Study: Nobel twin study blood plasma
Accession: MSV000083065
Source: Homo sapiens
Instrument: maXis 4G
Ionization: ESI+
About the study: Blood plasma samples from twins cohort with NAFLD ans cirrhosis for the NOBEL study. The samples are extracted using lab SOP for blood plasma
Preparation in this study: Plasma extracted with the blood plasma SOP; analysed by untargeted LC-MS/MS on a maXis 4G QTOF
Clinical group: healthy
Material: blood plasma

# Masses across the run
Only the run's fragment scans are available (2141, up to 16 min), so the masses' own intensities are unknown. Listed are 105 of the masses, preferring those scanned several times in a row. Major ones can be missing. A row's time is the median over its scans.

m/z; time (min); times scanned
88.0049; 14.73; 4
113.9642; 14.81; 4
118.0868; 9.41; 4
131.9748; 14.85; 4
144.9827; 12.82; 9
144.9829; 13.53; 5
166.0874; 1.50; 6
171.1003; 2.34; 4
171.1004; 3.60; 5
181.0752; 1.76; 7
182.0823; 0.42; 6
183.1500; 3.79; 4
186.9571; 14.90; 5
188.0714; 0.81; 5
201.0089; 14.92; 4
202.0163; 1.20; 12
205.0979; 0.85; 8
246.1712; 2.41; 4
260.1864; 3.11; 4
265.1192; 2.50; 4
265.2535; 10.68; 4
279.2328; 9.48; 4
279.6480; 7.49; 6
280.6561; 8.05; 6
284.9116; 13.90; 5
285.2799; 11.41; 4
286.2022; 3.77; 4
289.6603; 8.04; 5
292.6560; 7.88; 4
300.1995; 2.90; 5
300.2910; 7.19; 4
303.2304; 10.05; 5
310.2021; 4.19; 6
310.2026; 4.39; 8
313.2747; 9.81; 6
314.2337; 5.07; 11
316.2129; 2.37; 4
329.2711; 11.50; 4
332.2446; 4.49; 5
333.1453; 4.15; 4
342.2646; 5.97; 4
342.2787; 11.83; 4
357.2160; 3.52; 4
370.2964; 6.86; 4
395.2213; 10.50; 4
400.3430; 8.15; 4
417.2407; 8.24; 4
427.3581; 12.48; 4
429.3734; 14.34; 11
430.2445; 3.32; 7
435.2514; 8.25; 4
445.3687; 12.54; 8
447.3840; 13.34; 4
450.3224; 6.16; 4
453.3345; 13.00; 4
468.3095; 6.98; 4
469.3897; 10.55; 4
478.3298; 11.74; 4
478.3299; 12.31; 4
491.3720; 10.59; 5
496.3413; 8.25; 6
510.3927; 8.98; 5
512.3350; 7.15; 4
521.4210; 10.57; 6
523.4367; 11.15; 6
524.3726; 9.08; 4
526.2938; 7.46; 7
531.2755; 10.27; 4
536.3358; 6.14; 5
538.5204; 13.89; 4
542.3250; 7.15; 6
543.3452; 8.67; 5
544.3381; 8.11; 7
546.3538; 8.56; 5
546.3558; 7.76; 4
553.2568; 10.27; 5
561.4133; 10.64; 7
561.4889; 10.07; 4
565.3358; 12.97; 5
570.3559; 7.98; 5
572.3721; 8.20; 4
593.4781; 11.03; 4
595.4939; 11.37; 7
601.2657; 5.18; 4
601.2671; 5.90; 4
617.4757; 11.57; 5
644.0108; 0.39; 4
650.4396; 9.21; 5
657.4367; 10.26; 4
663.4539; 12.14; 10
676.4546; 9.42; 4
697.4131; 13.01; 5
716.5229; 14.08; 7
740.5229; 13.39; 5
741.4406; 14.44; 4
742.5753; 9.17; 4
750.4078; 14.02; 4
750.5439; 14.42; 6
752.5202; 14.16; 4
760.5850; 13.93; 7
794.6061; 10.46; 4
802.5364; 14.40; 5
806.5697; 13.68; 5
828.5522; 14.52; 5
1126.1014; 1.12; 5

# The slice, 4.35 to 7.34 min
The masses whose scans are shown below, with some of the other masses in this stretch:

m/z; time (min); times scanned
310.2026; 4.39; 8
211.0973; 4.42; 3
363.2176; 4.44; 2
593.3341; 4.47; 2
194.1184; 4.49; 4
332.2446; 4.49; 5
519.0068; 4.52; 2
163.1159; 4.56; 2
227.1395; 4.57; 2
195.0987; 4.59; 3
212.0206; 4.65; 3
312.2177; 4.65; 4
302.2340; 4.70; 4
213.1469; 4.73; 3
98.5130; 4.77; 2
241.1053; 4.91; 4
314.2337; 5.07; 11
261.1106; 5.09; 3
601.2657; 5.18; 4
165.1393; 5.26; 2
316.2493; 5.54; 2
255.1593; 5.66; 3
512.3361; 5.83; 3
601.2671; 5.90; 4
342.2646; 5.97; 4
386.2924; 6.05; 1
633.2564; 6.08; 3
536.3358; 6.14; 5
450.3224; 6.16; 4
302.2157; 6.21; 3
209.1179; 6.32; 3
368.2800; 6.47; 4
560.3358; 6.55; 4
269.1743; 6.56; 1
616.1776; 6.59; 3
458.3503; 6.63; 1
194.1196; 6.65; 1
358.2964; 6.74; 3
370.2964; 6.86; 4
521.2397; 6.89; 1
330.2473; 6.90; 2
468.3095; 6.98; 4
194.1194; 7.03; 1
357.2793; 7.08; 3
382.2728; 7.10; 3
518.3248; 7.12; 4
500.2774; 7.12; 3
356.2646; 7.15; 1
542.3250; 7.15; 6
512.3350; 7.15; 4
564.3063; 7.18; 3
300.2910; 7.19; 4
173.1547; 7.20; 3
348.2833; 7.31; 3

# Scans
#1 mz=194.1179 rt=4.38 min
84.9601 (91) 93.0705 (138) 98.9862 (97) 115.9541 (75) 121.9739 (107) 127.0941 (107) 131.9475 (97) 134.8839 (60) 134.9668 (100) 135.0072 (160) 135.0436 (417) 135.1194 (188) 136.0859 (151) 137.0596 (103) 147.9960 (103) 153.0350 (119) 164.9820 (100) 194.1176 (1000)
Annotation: Tentative composition C11H16NO2+.

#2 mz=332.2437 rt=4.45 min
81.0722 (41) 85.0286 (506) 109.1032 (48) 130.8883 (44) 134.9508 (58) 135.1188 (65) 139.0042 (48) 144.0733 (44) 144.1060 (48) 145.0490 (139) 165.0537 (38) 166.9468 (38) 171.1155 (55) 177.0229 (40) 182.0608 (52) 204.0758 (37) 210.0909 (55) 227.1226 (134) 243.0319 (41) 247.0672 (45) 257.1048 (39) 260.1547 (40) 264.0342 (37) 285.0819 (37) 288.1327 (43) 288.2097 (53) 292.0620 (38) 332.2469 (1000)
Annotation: Tentative composition C17H34NO5+.

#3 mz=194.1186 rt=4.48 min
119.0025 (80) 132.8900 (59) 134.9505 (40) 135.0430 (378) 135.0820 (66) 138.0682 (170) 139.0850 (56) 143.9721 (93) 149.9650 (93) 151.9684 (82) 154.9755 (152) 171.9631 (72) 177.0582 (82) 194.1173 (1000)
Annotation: Tentative composition C11H16NO2+. This scan alone may not settle the call.

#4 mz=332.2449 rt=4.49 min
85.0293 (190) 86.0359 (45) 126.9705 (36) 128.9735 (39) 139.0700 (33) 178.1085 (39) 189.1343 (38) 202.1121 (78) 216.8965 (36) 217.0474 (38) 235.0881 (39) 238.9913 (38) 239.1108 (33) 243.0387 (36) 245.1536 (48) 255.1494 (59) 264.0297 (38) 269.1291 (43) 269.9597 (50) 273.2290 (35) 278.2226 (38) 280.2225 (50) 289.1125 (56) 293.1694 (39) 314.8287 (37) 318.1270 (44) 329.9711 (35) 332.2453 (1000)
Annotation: Composition C17H34NO5+; not identified further. This scan alone may not settle the call.

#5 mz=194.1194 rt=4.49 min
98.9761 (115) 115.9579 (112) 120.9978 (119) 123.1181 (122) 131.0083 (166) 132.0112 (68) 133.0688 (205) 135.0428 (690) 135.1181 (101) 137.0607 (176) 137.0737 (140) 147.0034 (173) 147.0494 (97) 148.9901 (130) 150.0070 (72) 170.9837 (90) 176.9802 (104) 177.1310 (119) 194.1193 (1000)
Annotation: Composition C11H16NO2+; not identified further. This scan alone may not settle the call.

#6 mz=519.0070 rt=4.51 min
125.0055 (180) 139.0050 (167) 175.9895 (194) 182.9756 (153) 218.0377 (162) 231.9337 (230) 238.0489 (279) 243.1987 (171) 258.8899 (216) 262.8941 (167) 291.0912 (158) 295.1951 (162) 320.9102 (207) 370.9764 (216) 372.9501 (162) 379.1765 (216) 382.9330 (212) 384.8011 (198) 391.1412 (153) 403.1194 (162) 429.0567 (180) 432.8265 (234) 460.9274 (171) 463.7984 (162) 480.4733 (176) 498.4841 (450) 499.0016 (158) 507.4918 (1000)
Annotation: Losses from the precursor: HF to 499.0016, C6H10O4 to 372.9501.

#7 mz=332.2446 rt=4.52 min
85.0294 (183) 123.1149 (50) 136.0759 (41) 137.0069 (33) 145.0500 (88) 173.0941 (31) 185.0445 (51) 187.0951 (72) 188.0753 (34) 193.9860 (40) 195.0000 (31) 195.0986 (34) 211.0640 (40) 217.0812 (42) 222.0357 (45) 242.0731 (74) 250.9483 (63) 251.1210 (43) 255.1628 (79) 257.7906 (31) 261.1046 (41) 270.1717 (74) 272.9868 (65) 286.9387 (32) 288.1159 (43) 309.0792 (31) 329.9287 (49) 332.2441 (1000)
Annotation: Composition C17H34NO5+; not identified further. This scan alone may not settle the call.

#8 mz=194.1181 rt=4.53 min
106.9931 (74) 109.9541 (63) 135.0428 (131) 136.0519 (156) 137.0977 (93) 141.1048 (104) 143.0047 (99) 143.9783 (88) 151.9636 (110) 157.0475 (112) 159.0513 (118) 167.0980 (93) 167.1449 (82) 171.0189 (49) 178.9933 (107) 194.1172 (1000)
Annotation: Tentative composition C11H16NO2+.

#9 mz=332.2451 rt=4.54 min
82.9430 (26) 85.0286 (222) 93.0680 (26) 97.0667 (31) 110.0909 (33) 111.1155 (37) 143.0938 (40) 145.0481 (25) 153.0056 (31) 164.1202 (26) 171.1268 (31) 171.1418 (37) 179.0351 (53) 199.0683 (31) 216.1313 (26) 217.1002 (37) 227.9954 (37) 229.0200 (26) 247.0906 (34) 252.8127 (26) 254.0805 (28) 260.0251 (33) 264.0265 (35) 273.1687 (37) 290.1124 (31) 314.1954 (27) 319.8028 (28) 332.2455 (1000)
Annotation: Composition C17H34NO5+; not identified further. This scan alone may not settle the call.

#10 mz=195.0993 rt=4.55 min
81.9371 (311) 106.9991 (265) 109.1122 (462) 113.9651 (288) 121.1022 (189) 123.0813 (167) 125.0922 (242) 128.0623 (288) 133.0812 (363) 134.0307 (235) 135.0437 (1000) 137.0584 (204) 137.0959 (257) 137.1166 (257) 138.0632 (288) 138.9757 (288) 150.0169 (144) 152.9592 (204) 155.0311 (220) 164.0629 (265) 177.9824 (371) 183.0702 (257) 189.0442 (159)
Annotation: Low-mass fragments fit 123.0813 C8H11O+.

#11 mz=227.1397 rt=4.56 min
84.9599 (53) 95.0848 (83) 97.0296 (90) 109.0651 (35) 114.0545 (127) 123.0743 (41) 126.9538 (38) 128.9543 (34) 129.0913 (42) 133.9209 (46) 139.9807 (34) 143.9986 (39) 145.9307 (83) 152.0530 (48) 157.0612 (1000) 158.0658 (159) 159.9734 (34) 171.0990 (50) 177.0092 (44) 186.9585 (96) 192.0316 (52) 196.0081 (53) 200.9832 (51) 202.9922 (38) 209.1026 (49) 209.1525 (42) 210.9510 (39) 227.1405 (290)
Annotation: Ion C11H19N2O3+, likely [M+H]+ of C11H18N2O3; structure open. Confidence 0.84.
Peak formulas, by exact mass: m/z 97.0296 C5H5O2+; m/z 114.0545 C5H8NO2+; m/z 129.0913 C7H13O2+ (loss of C4H6N2O); m/z 157.0612 C6H9N2O3+ (loss of C5H10); m/z 227.1405 C11H19N2O3+ precursor
Chance of each structure for C11H18N2O3 [M+H]+: Amobarbital, CCC1(CCC(C)C)C(=O)N=C(O)NC1=O, p=10%; 5-ethyl-6-hydroxy-1-pentylpyrimidine-2,4-dione, CCCCCn1c(O)c(CC)c(=O)[nH]c1=O, p=5%; none of these, p=85%

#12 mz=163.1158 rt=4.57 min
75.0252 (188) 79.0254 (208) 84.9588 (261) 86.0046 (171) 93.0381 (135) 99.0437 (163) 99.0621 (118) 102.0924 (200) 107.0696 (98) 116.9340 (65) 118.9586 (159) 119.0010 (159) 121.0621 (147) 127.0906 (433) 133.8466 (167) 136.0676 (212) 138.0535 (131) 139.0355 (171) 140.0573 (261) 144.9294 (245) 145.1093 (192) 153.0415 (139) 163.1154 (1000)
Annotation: Tentative composition C8H19OS+. This scan alone may not settle the call. Some main peaks are unassigned, so the spectrum may be mixed.

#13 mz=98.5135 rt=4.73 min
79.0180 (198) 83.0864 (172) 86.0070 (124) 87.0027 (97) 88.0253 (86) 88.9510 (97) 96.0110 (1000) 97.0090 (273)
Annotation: Unassigned.

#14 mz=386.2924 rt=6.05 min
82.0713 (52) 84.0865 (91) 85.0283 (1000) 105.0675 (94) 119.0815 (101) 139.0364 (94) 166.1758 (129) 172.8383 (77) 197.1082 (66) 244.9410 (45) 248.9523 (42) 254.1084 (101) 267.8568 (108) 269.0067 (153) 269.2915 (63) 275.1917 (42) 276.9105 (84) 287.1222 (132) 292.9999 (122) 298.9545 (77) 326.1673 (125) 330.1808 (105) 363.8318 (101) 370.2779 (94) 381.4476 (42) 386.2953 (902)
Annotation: Low-mass fragments fit 119.0815 C4H11N2O2+, 85.0283 C4H5O2+.

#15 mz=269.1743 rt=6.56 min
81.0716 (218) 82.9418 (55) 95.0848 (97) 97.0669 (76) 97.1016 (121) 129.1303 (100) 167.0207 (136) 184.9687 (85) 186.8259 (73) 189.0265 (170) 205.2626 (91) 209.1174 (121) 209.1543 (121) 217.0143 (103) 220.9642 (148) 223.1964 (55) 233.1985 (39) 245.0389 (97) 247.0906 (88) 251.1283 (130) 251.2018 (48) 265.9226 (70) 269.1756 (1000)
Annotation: Losses from the precursor: HCl to 233.1985, C2H4O2 to 209.1543. Low-mass fragments fit 97.1016 C7H13+.

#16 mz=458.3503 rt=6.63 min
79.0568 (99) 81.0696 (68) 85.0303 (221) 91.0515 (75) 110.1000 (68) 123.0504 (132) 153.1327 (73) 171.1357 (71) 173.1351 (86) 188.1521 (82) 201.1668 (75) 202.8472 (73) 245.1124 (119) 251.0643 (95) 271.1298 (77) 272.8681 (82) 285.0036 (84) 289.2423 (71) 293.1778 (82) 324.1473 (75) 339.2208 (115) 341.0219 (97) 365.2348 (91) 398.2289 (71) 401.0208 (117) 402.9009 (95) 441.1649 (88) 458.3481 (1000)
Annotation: Tentative composition C25H48NO6+. This scan alone may not settle the call.

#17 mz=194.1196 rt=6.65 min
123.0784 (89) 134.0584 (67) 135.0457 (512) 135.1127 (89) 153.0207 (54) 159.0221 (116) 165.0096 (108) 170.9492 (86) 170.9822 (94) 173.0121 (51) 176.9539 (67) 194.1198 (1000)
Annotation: Losses from the precursor: C3H9N to 135.0457.

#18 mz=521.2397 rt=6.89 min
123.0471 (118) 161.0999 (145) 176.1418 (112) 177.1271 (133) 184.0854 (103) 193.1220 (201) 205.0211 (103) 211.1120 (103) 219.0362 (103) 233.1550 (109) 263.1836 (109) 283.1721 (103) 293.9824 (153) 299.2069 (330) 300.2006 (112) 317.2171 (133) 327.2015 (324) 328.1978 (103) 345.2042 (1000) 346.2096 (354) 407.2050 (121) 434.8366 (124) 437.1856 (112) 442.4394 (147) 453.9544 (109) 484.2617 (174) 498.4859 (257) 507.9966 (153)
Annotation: Composition C27H37O10+; not identified further. This scan alone may not settle the call.

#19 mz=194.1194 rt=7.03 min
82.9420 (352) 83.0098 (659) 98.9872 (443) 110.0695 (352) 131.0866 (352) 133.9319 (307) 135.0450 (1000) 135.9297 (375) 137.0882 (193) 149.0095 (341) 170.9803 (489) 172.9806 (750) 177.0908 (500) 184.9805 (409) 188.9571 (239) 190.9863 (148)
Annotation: Losses from the precursor: C3H9N to 135.0450. Low-mass fragments fit 131.0866 C10H11+.

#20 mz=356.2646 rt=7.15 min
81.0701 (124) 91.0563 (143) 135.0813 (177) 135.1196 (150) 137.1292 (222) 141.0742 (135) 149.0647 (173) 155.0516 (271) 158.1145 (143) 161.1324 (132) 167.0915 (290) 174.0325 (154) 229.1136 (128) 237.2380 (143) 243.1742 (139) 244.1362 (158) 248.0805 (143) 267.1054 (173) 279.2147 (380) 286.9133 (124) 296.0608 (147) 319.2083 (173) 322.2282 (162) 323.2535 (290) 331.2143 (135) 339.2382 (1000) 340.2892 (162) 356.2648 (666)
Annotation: Tentative composition C20H38NO2S+. This scan alone may not settle the call.

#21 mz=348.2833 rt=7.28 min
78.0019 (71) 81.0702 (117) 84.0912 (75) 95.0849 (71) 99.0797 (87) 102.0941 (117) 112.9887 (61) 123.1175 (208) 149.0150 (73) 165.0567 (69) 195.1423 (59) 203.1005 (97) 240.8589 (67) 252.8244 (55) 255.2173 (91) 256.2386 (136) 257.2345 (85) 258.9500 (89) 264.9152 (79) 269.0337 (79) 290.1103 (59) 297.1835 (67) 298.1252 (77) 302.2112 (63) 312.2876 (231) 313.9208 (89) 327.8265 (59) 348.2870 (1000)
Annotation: Low-mass fragments fit 123.1175 C9H15+, 81.0702 C6H9+.

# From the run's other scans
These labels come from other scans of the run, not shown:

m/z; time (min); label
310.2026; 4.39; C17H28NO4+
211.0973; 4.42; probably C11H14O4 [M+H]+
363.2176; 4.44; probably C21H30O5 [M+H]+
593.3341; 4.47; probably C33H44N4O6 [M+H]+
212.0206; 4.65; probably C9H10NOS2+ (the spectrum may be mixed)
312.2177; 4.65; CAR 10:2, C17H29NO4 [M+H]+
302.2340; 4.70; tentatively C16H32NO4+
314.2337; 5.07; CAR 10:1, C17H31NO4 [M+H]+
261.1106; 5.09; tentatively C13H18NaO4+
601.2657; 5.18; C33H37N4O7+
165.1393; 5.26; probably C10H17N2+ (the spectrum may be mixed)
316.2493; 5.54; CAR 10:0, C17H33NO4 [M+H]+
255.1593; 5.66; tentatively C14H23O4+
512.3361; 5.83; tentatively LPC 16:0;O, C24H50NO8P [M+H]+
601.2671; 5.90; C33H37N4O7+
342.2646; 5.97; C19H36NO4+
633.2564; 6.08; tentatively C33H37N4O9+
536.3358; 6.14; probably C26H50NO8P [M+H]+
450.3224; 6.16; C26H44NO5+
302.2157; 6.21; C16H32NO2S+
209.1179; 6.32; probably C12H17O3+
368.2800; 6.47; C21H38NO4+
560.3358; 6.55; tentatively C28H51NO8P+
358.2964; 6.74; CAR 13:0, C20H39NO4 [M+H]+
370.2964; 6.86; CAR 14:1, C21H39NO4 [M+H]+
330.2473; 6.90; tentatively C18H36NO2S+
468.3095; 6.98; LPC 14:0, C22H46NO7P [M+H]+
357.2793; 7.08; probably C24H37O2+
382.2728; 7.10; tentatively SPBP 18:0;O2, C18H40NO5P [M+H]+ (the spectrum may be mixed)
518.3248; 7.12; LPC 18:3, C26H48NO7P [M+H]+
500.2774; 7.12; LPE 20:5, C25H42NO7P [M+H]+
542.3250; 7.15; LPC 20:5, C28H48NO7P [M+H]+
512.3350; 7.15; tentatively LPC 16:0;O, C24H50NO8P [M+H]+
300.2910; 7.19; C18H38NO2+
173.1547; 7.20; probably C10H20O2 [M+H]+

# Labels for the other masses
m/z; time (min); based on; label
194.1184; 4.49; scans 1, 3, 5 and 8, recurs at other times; tentatively C11H16NO2+ (perhaps background, or a peak's tail)
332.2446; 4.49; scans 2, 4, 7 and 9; tentatively C17H34NO5+
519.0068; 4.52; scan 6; no label
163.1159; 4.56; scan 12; tentatively C8H19OS+ (the spectrum may be mixed)
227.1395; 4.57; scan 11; probably C11H18N2O3 [M+H]+
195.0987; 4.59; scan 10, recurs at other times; no label (perhaps background, or a peak's tail)
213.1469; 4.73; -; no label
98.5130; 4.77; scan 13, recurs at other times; no label (perhaps background, or a peak's tail)
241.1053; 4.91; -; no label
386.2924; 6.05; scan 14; no label
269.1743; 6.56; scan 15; no label
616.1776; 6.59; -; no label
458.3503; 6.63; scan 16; tentatively C25H48NO6+
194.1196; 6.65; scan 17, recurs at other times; no label (perhaps background, or a peak's tail)
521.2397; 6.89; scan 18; probably C27H37O10+
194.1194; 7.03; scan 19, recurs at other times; no label (perhaps background, or a peak's tail)
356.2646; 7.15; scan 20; tentatively C20H38NO2S+
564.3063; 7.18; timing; probably [M+Na]+ of the molecule that gives 542.3250 (LPC 20:5)
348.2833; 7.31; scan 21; no label

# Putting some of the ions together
- At 7.15 min, 2 masses probably come from one molecule, LPC 20:5 (C28H48NO7P): 542.3250 [M+H]+ and 564.3063 [M+Na]+.